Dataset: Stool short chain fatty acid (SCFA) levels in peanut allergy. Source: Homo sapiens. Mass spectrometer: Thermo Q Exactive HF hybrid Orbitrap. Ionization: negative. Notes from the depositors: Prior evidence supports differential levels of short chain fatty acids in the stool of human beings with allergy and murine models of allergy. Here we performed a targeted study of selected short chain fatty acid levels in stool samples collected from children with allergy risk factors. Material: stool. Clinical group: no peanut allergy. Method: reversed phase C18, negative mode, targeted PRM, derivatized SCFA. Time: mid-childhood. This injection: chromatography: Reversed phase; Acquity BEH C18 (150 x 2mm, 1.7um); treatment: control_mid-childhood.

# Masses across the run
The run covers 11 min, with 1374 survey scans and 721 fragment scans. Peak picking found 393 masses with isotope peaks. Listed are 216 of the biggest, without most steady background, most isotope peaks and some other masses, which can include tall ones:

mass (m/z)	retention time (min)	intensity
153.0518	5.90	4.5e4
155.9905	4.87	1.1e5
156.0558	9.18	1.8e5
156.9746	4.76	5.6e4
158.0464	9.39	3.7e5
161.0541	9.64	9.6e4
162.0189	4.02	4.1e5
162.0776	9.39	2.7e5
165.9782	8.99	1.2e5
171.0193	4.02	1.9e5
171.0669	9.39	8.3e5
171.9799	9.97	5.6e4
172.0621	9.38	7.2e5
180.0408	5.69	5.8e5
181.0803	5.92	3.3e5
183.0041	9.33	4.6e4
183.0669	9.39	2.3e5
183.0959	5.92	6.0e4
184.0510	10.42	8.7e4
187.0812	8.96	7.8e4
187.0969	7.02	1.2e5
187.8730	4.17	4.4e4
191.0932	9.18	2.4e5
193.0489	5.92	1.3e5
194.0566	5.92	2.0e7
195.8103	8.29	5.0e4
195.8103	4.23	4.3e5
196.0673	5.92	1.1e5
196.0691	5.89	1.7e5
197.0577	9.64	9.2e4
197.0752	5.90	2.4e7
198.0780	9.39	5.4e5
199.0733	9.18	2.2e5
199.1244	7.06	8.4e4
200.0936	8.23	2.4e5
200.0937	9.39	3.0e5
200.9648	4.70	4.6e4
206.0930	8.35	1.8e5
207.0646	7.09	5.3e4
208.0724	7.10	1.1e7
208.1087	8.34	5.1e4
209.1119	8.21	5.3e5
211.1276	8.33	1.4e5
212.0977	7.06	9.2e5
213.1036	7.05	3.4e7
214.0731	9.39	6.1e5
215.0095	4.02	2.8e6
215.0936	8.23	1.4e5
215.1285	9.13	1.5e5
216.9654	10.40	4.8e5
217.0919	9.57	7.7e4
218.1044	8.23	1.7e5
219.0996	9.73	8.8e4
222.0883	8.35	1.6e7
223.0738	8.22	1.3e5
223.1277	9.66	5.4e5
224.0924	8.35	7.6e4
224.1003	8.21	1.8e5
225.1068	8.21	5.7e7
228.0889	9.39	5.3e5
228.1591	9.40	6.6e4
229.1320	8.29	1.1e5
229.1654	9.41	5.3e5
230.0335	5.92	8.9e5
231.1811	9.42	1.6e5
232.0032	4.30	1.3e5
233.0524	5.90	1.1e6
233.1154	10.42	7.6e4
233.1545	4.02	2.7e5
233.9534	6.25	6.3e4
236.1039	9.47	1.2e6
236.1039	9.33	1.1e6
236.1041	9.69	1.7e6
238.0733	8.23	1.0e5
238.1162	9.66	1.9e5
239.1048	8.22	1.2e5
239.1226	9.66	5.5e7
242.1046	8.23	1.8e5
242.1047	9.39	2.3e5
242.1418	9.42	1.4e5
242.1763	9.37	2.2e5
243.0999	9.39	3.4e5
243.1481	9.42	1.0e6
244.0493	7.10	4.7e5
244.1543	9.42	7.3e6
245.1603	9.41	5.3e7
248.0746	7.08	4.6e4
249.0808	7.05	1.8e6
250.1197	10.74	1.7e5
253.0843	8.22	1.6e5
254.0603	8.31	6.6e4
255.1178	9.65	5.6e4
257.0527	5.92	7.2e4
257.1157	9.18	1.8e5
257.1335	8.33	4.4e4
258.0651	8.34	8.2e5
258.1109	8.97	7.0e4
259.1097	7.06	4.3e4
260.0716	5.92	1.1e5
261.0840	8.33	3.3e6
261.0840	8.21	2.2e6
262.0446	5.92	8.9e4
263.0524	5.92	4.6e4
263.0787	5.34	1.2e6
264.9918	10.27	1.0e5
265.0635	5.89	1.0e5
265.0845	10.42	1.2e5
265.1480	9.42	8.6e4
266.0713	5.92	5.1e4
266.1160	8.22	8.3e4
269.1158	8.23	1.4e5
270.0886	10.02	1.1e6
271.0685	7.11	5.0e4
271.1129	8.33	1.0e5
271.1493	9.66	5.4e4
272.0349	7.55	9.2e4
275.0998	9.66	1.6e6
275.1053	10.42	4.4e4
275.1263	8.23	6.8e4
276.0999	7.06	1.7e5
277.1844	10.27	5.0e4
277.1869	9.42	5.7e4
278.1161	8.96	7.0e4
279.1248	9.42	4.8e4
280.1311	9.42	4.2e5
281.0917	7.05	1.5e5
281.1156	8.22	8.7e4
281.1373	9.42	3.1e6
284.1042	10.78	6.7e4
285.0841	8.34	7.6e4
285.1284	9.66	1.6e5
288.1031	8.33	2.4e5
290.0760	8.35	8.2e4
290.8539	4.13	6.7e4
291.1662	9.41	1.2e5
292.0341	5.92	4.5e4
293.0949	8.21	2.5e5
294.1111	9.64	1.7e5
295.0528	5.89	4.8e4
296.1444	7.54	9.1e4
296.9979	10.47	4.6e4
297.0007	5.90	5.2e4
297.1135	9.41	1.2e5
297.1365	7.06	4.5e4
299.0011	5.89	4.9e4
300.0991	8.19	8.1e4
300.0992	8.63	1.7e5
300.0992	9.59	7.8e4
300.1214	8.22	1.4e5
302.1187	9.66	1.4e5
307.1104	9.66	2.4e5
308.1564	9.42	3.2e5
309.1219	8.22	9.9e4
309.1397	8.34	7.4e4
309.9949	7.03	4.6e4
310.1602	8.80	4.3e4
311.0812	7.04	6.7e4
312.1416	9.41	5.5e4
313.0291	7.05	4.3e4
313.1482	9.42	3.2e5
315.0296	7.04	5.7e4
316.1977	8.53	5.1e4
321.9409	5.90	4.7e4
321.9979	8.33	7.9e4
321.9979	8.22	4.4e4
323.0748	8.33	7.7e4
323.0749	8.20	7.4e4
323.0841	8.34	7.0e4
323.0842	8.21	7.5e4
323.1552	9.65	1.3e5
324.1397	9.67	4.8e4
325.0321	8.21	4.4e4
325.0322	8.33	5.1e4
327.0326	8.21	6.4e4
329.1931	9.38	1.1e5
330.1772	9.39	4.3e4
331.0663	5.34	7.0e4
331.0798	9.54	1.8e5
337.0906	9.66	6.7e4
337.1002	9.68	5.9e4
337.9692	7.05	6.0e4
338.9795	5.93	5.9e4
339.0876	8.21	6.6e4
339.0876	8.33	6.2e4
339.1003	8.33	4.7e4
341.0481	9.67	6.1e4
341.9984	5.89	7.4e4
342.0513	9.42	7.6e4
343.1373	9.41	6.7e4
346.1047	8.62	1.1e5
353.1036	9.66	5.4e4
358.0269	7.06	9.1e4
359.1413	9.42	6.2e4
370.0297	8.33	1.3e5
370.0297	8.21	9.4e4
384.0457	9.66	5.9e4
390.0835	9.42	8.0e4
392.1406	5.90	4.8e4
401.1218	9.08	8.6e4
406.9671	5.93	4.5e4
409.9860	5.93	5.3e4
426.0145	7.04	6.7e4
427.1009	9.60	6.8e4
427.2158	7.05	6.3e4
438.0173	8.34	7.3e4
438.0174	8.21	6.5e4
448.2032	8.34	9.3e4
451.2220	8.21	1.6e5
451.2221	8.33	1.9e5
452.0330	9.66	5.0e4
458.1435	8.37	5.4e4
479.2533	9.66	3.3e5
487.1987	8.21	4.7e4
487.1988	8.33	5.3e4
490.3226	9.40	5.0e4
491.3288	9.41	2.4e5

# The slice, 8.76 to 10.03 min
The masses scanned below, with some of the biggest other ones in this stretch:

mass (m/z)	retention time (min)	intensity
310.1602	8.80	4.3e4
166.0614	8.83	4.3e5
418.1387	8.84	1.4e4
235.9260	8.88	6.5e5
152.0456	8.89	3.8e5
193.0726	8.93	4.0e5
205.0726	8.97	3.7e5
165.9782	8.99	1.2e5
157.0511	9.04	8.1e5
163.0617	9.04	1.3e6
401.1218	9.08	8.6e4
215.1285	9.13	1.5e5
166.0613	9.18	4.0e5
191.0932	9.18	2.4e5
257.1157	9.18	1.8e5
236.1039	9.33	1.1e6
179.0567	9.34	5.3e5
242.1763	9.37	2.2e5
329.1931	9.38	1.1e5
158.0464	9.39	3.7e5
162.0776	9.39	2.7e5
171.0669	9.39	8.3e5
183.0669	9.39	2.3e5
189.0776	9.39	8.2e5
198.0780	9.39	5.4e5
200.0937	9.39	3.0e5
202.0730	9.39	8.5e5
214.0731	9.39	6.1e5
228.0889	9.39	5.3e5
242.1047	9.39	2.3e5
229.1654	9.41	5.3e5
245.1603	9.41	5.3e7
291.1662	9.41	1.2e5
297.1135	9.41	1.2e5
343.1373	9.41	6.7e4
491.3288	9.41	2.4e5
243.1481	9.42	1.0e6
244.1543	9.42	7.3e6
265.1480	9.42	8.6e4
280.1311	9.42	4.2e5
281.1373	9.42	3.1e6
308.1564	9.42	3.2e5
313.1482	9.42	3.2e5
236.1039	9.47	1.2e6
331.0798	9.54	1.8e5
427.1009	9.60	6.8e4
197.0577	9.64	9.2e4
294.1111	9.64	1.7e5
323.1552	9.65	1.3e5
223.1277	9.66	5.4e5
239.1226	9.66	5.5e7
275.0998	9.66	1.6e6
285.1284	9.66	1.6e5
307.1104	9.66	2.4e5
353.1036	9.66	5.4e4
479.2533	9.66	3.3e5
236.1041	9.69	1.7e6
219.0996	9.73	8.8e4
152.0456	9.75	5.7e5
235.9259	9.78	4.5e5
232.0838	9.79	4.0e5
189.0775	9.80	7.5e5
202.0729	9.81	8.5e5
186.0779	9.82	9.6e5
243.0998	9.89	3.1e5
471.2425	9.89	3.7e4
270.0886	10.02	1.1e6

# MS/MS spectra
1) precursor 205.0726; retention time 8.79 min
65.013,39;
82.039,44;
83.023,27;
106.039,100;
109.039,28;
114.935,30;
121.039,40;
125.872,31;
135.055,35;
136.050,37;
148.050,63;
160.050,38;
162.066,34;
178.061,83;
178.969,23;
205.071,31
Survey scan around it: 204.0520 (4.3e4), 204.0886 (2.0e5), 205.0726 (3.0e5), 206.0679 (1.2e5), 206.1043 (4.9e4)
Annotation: Ion formula probably C9H9N4O2-. This ion alone may not settle the call. Some main peaks are unassigned, so the spectrum may be mixed.

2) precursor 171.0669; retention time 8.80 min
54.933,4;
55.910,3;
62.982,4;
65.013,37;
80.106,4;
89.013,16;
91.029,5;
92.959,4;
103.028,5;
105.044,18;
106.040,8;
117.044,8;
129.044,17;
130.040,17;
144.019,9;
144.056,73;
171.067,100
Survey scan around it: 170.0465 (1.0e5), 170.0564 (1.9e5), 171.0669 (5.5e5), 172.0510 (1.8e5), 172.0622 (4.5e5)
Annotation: Ion formula probably C9H7N4-. This ion alone may not settle the call.

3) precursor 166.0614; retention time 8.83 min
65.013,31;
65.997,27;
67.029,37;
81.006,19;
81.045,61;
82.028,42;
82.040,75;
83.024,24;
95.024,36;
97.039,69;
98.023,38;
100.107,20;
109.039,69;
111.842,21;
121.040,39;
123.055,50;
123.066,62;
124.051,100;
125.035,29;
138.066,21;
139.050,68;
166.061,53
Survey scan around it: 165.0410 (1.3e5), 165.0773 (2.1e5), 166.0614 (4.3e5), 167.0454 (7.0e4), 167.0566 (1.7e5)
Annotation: Ion formula probably C7H8N3O2-. This scan alone may not settle the call. (p = 0.81).
Assigned peaks: 166.061 C7H8N3O2- (precursor); 139.050 C6H7N2O2- (HCN lost); 138.066 C6H8N3O- (CO lost); 125.035 C5H5N2O2- (C2H3N lost); 124.051 C5H6N3O- (C2H2O lost); 123.055 C6H7N2O- (HNCO lost); 121.040 C6H5N2O- (CH3NO lost); 109.039 C5H5N2O- (C2H3NO lost); 97.039 C4H5N2O- (C3H3NO lost); 95.024 C4H3N2O- (C3H5NO lost); 83.024 C3H3N2O- (C4H5NO lost); 82.040 C3H4N3- (C4H4O2 lost); 81.045 C4H5N2- (C3H3NO2 lost)

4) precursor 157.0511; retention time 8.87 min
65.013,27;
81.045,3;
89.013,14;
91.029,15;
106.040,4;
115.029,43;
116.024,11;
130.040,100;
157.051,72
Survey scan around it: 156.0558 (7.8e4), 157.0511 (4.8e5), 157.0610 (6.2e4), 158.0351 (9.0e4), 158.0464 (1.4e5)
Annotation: Ion C8H5N4-, likely [M-H]- of C8H6N4; structure open. (p = 0.86).
Assigned peaks: 157.051 C8H5N4- (precursor); 130.040 C7H4N3- (HCN lost); 91.029 C5H3N2- (C3H2N2 lost)

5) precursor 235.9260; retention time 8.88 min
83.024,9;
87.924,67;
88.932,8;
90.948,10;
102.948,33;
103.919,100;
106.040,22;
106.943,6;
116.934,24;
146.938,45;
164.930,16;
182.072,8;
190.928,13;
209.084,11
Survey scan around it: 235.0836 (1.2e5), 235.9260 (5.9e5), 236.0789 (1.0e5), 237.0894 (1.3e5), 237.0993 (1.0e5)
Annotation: Likely inorganic or metal-containing ion. (p = 0.80)

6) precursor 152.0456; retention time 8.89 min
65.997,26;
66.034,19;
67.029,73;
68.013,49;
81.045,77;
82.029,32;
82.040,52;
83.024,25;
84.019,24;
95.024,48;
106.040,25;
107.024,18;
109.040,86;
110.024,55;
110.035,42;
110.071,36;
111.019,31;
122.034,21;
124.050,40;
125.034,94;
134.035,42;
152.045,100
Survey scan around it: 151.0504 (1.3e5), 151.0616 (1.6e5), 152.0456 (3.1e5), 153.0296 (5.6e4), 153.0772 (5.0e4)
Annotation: Ion formula probably C6H6N3O2-. (p = 0.77).
Assigned peaks: 152.045 C6H6N3O2- (precursor); 134.035 C6H4N3O- (H2O lost); 125.034 C5H5N2O2- (HCN lost); 124.050 C5H6N3O- (CO lost); 111.019 C4H3N2O2- (C2H3N lost); 110.035 C4H4N3O- (C2H2O lost); 110.024 C5H4NO2- (CH2N2 lost); 109.040 C5H5N2O- (HNCO lost); 107.024 C5H3N2O- (CH3NO lost); 83.024 C3H3N2O- (C3H3NO lost); 82.040 C3H4N3- (C3H2O2 lost); 82.029 C4H4NO- (C2H2N2O lost); 81.045 C4H5N2- (C2HNO2 lost); 67.029 C3H3N2- (C3H3NO2 lost); 65.997 C3NO- (C3H6N2O lost)

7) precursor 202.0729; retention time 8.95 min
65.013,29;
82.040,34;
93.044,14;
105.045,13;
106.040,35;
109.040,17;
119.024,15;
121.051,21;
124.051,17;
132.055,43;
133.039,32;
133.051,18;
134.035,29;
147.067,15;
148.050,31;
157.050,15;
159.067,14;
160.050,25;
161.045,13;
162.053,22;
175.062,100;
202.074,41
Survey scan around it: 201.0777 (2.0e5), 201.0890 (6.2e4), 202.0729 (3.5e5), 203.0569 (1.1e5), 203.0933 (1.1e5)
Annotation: Ion formula probably C9H8N5O-. (p = 0.64).
Assigned peaks: 202.074 C9H8N5O- (precursor); 175.062 C8H7N4O- (HCN lost); 162.053 C7H6N4O-•; 159.067 C8H7N4- (HNCO lost); 148.050 C7H6N3O- (C2H2N2 lost); 147.067 C7H7N4- (C2HNO lost); 134.035 C6H4N3O- (C3H4N2 lost); 133.051 C6H5N4- (C3H3NO lost); 132.055 C7H6N3- (C2H2N2O lost); 124.051 C5H6N3O- (C4H2N2 lost); 121.051 C5H5N4- (C4H3NO lost); 109.040 C5H5N2O- (C4H3N3 lost); 105.045 C6H5N2- (C3H3N3O lost)

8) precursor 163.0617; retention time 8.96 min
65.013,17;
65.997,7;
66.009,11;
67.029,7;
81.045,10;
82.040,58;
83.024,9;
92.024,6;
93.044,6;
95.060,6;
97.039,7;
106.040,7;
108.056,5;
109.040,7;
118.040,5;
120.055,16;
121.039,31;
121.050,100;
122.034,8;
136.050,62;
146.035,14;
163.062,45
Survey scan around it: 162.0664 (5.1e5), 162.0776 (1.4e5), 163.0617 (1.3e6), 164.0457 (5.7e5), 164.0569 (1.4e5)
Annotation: Ion formula probably C7H7N4O-. This spectrum alone may not be enough to confirm it. (p = 0.69).
Assigned peaks: 163.062 C7H7N4O- (precursor); 146.035 C7H4N3O- (NH3 lost); 136.050 C6H6N3O- (HCN lost); 121.039 C6H5N2O- (CH2N2 lost); 120.055 C6H6N3- (HNCO lost); 109.040 C5H5N2O- (C2H2N2 lost); 108.056 C5H6N3- (C2HNO lost); 106.040 C5H4N3- (C2H3NO lost); 95.060 C5H7N2- (C2N2O lost); 82.040 C3H4N3- (C4H3NO lost); 81.045 C4H5N2- (C3H2N2O lost)

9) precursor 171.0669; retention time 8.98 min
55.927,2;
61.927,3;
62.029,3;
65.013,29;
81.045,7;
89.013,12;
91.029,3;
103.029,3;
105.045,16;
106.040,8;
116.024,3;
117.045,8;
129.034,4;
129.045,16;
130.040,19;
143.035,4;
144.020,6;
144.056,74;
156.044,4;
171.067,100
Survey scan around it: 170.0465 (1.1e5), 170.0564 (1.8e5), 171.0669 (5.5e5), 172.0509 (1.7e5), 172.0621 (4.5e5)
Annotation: Ion formula probably C9H7N4-. This ion alone may not settle the call. (p = 0.63).
Assigned peaks: 171.067 C9H7N4- (precursor); 144.056 C8H6N3- (HCN lost); 130.040 C7H4N3- (C2H3N lost); 129.045 C8H5N2- (CH2N2 lost); 117.045 C7H5N2- (C2H2N2 lost); 106.040 C5H4N3- (C4H3N lost); 105.045 C6H5N2- (C3H2N2 lost); 65.013 C3HN2- (C6H6N2 lost)

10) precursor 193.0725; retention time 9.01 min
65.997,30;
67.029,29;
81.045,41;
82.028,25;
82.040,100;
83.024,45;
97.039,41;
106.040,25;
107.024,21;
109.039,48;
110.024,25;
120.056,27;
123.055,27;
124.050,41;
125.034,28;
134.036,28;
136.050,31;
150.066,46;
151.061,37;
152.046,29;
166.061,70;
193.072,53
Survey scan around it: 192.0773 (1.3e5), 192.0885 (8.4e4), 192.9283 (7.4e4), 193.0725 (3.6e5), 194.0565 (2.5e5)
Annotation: Precursor loses HCN to 166.061, C2H2O to 151.061, HNCO to 150.066. By mass alone: 166.061 C7H8N3O2-, 152.046 C6H6N3O2-.

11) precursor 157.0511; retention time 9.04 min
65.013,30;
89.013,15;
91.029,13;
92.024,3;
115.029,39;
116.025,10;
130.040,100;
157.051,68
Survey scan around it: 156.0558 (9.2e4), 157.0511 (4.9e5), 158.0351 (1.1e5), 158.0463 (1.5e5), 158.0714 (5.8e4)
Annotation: Ion C8H5N4-, likely [M-H]- of C8H6N4; structure open. (p = 0.86).
Assigned peaks: 157.051 C8H5N4- (precursor); 130.040 C7H4N3- (HCN lost)

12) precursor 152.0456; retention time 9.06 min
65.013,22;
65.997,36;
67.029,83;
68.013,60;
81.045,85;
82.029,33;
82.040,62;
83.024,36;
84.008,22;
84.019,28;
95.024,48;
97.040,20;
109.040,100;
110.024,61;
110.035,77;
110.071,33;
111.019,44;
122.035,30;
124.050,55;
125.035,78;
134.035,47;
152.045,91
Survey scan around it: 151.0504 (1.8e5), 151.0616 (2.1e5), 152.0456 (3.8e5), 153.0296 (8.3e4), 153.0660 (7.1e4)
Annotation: Ion formula probably C6H6N3O2-. (p = 0.77).
Assigned peaks: 152.045 C6H6N3O2- (precursor); 134.035 C6H4N3O- (H2O lost); 125.035 C5H5N2O2- (HCN lost); 124.050 C5H6N3O- (CO lost); 122.035 C5H4N3O- (CH2O lost); 111.019 C4H3N2O2- (C2H3N lost); 110.035 C4H4N3O- (C2H2O lost); 110.024 C5H4NO2- (CH2N2 lost); 109.040 C5H5N2O- (HNCO lost); 97.040 C4H5N2O- (C2HNO lost); 82.040 C3H4N3- (C3H2O2 lost); 82.029 C4H4NO- (C2H2N2O lost); 81.045 C4H5N2- (C2HNO2 lost); 68.013 C3H2NO- (C3H4N2O lost); 67.029 C3H3N2- (C3H3NO2 lost); 65.997 C3NO- (C3H6N2O lost)

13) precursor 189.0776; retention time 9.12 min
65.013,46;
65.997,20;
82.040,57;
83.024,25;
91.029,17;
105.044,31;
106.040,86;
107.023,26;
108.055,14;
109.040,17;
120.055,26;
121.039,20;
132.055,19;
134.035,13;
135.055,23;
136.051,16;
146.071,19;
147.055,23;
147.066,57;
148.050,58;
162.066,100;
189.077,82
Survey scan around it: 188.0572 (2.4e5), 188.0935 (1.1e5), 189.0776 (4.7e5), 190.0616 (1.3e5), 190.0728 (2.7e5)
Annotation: Precursor loses HCN to 162.066, C2H2O to 147.066, HNCO to 146.071. By mass alone: 136.051 C6H6N3O-.

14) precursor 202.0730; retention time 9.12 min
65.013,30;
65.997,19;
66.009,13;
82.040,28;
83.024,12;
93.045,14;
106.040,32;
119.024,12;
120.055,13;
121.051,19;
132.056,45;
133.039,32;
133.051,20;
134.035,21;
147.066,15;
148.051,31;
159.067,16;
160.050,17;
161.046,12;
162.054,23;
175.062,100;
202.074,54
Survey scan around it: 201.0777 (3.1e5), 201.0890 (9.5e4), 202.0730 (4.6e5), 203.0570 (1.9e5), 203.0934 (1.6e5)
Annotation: Precursor loses HCN to 175.062, HNCO to 159.067. By mass alone: 159.067 C8H7N4-, 148.051 C7H6N3O-, 132.056 C7H6N3-.

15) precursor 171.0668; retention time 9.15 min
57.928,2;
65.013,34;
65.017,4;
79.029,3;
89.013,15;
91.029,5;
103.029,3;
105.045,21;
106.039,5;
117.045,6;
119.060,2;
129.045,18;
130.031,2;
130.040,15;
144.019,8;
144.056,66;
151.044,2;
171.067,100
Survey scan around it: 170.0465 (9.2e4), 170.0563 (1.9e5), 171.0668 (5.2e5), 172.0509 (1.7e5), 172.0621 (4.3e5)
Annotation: Ion formula probably C9H7N4-. This ion alone may not settle the call. (p = 0.58).
Assigned peaks: 171.067 C9H7N4- (precursor); 144.056 C8H6N3- (HCN lost); 130.040 C7H4N3- (C2H3N lost); 129.045 C8H5N2- (CH2N2 lost); 117.045 C7H5N2- (C2H2N2 lost); 105.045 C6H5N2- (C3H2N2 lost); 91.029 C5H3N2- (C4H4N2 lost)

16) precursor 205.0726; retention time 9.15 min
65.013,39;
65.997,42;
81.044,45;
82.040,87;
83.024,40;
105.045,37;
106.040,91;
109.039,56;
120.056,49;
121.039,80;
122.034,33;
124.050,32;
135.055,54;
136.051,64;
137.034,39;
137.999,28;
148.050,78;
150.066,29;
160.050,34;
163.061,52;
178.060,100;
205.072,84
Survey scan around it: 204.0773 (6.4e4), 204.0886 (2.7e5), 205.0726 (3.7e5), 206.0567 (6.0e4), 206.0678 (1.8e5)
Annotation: Composition C9H9N4O2-; not identified further. This scan alone may not settle the call.

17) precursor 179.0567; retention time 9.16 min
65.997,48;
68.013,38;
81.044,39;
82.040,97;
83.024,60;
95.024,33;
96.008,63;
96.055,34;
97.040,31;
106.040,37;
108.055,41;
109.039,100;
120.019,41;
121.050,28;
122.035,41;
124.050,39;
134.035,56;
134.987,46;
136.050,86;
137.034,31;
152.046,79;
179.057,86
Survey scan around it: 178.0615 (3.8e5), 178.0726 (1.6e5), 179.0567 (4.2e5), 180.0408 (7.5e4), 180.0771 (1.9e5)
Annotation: Precursor loses HCN to 152.046, HNCO to 136.050, CH3NO to 134.035. By mass alone: 152.046 C6H6N3O2-, 121.050 C4H9O4-.

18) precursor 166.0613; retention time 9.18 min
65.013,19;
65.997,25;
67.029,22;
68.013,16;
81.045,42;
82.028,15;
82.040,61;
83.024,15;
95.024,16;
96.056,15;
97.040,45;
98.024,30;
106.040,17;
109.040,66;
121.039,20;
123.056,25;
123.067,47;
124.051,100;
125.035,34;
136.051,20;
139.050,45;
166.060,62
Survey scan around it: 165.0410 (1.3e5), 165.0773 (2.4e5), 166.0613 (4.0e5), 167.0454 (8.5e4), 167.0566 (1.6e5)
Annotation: Precursor loses HCN to 139.050, CH2O to 136.051, C2H2O to 124.051, HNCO to 123.056. By mass alone: 139.050 C6H7N2O2-, 136.051 C6H6N3O-, 123.056 C6H7N2O-.

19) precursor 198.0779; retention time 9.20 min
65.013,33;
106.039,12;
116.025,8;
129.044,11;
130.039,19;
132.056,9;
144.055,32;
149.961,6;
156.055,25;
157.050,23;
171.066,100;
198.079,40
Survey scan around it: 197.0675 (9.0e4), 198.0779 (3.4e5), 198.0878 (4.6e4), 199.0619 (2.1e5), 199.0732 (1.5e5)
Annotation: Precursor loses HCN to 171.066. By mass alone: 171.066 C9H7N4-, 157.050 C7H9O4-.

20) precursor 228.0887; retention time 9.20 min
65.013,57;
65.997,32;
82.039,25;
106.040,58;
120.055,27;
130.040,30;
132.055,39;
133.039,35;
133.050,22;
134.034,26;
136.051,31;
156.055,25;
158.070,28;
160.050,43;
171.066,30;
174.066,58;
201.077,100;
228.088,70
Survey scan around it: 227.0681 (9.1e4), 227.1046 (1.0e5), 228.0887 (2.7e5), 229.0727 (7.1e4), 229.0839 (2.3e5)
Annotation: Ion C11H10N5O-, likely [M-H]- of C11H11N5O; structure open. (p = 0.87).
Assigned peaks: 228.088 C11H10N5O- (precursor); 201.077 C10H9N4O- (HCN lost); 174.066 C9H8N3O- (C2H2N2 lost); 171.066 C9H7N4- (C2H3NO lost); 160.050 C8H6N3O- (C3H4N2 lost); 156.055 C9H6N3- (C2H4N2O lost); 136.051 C6H6N3O- (C5H4N2 lost); 133.039 C5H3N5-•; 132.055 C7H6N3- (C4H4N2O lost); 130.040 C7H4N3- (C4H6N2O lost); 120.055 C6H6N3- (C5H4N2O lost); 106.040 C5H4N3- (C6H6N2O lost); 65.013 C3HN2- (C8H9N3O lost)

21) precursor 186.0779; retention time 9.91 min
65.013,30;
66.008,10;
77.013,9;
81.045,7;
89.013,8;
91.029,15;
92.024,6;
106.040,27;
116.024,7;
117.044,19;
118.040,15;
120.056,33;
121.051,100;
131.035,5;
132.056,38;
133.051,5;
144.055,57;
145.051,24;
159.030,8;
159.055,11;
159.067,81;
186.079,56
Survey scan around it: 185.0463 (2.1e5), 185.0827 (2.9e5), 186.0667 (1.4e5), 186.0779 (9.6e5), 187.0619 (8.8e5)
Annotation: Precursor loses HCN to 159.067. By mass alone: 159.067 C8H7N4-.

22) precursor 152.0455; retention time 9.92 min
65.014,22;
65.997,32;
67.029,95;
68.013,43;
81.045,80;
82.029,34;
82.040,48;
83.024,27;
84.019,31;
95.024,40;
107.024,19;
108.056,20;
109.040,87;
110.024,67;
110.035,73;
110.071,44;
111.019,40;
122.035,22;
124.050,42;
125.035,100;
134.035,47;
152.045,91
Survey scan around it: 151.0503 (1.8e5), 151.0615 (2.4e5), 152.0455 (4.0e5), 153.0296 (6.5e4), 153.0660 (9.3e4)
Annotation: Ion formula probably C6H6N3O2-. (p = 0.77).
Assigned peaks: 152.045 C6H6N3O2- (precursor); 134.035 C6H4N3O- (H2O lost); 125.035 C5H5N2O2- (HCN lost); 124.050 C5H6N3O- (CO lost); 122.035 C5H4N3O- (CH2O lost); 111.019 C4H3N2O2- (C2H3N lost); 110.035 C4H4N3O- (C2H2O lost); 110.024 C5H4NO2- (CH2N2 lost); 109.040 C5H5N2O- (HNCO lost); 108.056 C5H6N3- (CO2 lost); 107.024 C5H3N2O- (CH3NO lost); 95.024 C4H3N2O- (C2H3NO lost); 83.024 C3H3N2O- (C3H3NO lost); 82.040 C3H4N3- (C3H2O2 lost); 82.029 C4H4NO- (C2H2N2O lost); 81.045 C4H5N2- (C2HNO2 lost); 68.013 C3H2NO- (C3H4N2O lost); 67.029 C3H3N2- (C3H3NO2 lost); 65.997 C3NO- (C3H6N2O lost); 65.014 C3HN2- (C3H5NO2 lost)

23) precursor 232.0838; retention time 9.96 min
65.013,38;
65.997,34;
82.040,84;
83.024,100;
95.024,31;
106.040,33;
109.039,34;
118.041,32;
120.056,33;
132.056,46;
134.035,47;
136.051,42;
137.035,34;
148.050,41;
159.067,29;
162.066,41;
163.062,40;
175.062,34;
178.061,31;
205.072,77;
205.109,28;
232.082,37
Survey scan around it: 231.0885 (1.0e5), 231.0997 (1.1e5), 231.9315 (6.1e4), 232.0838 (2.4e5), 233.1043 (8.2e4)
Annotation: Ion formula probably C10H10N5O2-. This scan alone may not settle the call. (p = 0.75).
Assigned peaks: 232.082 C10H10N5O2- (precursor); 205.072 C9H9N4O2- (HCN lost); 178.061 C8H8N3O2- (C2H2N2 lost); 175.062 C8H7N4O- (C2H3NO lost); 163.062 C7H7N4O- (C3H3NO lost); 162.066 C8H8N3O- (C2H2N2O lost); 159.067 C8H7N4- (C2H3NO2 lost); 148.050 C7H6N3O- (C3H4N2O lost); 137.035 C6H5N2O2- (C4H5N3 lost); 136.051 C6H6N3O- (C4H4N2O lost); 134.035 C6H4N3O- (C4H6N2O lost); 132.056 C7H6N3- (C3H4N2O2 lost); 120.056 C6H6N3- (C4H4N2O2 lost); 118.041 C6H4N3- (C4H6N2O2 lost); 109.039 C5H5N2O- (C5H5N3O lost); 106.040 C5H4N3- (C5H6N2O2 lost); 82.040 C3H4N3- (C7H6N2O2 lost)

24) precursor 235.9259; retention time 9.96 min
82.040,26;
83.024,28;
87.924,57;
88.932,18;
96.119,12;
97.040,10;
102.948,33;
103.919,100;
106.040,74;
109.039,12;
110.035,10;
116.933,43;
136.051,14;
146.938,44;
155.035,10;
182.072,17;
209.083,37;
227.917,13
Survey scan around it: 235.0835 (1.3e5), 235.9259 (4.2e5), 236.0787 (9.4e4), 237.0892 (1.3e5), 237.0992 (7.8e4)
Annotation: Likely inorganic or metal-containing ion. This scan alone may not settle the call. (p = 0.78)

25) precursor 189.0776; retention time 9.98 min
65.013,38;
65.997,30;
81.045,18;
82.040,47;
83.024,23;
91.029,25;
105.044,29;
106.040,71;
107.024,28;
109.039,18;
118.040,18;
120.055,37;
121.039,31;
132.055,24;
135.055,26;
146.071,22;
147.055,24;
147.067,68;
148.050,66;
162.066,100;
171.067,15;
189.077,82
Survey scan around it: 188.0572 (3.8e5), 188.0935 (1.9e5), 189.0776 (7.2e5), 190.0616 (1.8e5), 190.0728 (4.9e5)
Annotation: Ion formula probably C9H9N4O-. This ion alone may not settle the call. (p = 0.65).
Assigned peaks: 189.077 C9H9N4O- (precursor); 171.067 C9H7N4- (H2O lost); 162.066 C8H8N3O- (HCN lost); 148.050 C7H6N3O- (C2H3N lost); 147.067 C7H7N4- (C2H2O lost); 147.055 C8H7N2O- (CH2N2 lost); 146.071 C8H8N3- (HNCO lost); 135.055 C7H7N2O- (C2H2N2 lost); 132.055 C7H6N3- (C2H3NO lost); 121.039 C6H5N2O- (C3H4N2 lost); 120.055 C6H6N3- (C3H3NO lost); 118.040 C6H4N3- (C3H5NO lost); 107.024 C5H3N2O- (C4H6N2 lost); 106.040 C5H4N3- (C4H5NO lost); 105.044 C6H5N2- (C3H4N2O lost); 91.029 C5H3N2- (C4H6N2O lost); 83.024 C3H3N2O- (C6H6N2 lost); 82.040 C3H4N3- (C6H5NO lost); 81.045 C4H5N2- (C5H4N2O lost); 65.013 C3HN2- (C6H8N2O lost)

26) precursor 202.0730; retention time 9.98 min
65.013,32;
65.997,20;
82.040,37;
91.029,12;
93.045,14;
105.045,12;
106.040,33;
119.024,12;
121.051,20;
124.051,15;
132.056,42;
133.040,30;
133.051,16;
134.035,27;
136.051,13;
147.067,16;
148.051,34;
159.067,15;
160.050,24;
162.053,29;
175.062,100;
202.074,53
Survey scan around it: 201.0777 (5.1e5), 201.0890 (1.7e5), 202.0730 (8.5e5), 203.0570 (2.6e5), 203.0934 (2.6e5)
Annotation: Ion formula probably C9H8N5O-. (p = 0.64).
Assigned peaks: 202.074 C9H8N5O- (precursor); 175.062 C8H7N4O- (HCN lost); 162.053 C7H6N4O-•; 159.067 C8H7N4- (HNCO lost); 148.051 C7H6N3O- (C2H2N2 lost); 147.067 C7H7N4- (C2HNO lost); 136.051 C6H6N3O- (C3H2N2 lost); 134.035 C6H4N3O- (C3H4N2 lost); 133.051 C6H5N4- (C3H3NO lost); 133.040 C7H5N2O- (C2H3N3 lost); 132.056 C7H6N3- (C2H2N2O lost); 124.051 C5H6N3O- (C4H2N2 lost); 121.051 C5H5N4- (C4H3NO lost); 106.040 C5H4N3- (C4H4N2O lost); 105.045 C6H5N2- (C3H3N3O lost); 93.045 C5H5N2- (C4H3N3O lost); 91.029 C5H3N2- (C4H5N3O lost); 82.040 C3H4N3- (C6H4N2O lost); 65.997 C3NO- (C6H8N4 lost); 65.013 C3HN2- (C6H7N3O lost)

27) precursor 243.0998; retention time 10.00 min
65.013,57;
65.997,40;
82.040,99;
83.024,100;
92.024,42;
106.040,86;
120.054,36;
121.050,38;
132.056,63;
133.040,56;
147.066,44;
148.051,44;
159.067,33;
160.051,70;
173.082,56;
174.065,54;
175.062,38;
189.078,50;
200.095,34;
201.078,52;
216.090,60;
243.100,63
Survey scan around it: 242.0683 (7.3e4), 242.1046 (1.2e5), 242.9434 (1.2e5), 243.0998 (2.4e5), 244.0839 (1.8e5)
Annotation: Ion formula probably C11H11N6O-. (p = 0.62).
Assigned peaks: 243.100 C11H11N6O- (precursor); 201.078 C10H9N4O- (CH2N2 lost); 189.078 C9H9N4O- (C2H2N2 lost); 175.062 C8H7N4O- (C3H4N2 lost); 174.065 C7H6N6-•; 173.082 C9H9N4- (C2H2N2O lost); 160.051 C8H6N3O- (C3H5N3 lost); 159.067 C8H7N4- (C3H4N2O lost); 148.051 C7H6N3O- (C4H5N3 lost); 147.066 C7H7N4- (C4H4N2O lost); 133.040 C7H5N2O- (C4H6N4 lost); 132.056 C7H6N3- (C4H5N3O lost); 106.040 C5H4N3- (C6H7N3O lost); 92.024 C4H2N3- (C7H9N3O lost); 82.040 C3H4N3- (C8H7N3O lost); 65.013 C3HN2- (C8H10N4O lost)

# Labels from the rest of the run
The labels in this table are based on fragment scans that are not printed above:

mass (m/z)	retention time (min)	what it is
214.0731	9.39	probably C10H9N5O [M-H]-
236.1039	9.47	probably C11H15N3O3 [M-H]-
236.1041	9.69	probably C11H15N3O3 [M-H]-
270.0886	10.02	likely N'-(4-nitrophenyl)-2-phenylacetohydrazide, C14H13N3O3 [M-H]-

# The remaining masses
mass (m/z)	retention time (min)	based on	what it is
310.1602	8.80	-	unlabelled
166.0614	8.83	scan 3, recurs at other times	tentatively C7H8N3O2- (perhaps background, or a peak's tail)
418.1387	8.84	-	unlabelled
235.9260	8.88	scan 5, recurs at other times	probably an inorganic or metal-containing ion (perhaps background, or a peak's tail)
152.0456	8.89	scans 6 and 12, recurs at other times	tentatively C6H6N3O2- (perhaps background, or a peak's tail)
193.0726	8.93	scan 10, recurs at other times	unlabelled (perhaps background, or a peak's tail)
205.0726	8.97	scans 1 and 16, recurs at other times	tentatively C9H9N4O2- (the spectrum may be mixed) (perhaps background, or a peak's tail)
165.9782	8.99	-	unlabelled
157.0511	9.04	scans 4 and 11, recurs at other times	probably C8H6N4 [M-H]- (perhaps background, or a peak's tail)
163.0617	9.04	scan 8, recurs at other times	tentatively C7H7N4O- (perhaps background, or a peak's tail)
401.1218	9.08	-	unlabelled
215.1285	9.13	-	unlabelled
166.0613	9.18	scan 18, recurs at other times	unlabelled (perhaps background, or a peak's tail)
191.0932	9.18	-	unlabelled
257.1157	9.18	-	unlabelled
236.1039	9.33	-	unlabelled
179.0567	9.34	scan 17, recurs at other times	unlabelled (perhaps background, or a peak's tail)
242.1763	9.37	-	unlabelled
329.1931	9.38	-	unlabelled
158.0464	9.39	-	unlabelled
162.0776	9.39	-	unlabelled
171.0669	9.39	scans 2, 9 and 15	tentatively C9H7N4-
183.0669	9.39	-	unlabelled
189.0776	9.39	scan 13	unlabelled
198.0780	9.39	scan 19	unlabelled
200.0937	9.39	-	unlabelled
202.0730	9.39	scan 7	tentatively C9H8N5O-
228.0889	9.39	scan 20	probably C11H11N5O [M-H]-
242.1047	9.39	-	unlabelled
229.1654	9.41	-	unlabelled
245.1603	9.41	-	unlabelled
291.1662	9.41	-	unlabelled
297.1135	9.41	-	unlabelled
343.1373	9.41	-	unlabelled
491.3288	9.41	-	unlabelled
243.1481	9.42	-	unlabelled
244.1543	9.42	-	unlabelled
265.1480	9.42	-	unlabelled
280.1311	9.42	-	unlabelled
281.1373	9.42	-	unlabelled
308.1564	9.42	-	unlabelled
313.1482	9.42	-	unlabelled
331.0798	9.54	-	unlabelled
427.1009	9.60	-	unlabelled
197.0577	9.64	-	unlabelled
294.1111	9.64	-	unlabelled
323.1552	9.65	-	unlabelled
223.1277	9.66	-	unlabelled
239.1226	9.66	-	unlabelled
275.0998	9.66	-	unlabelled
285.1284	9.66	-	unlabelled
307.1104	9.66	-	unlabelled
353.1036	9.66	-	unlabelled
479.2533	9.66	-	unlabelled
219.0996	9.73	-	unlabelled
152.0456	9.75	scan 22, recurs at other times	tentatively C6H6N3O2- (perhaps background, or a peak's tail)
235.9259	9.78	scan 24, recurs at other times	probably an inorganic or metal-containing ion (perhaps background, or a peak's tail)
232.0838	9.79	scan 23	tentatively C10H10N5O2-
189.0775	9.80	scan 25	tentatively C9H9N4O-
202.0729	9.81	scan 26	tentatively C9H8N5O-
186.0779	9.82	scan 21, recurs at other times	unlabelled (perhaps background, or a peak's tail)
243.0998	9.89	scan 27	tentatively C11H11N6O-
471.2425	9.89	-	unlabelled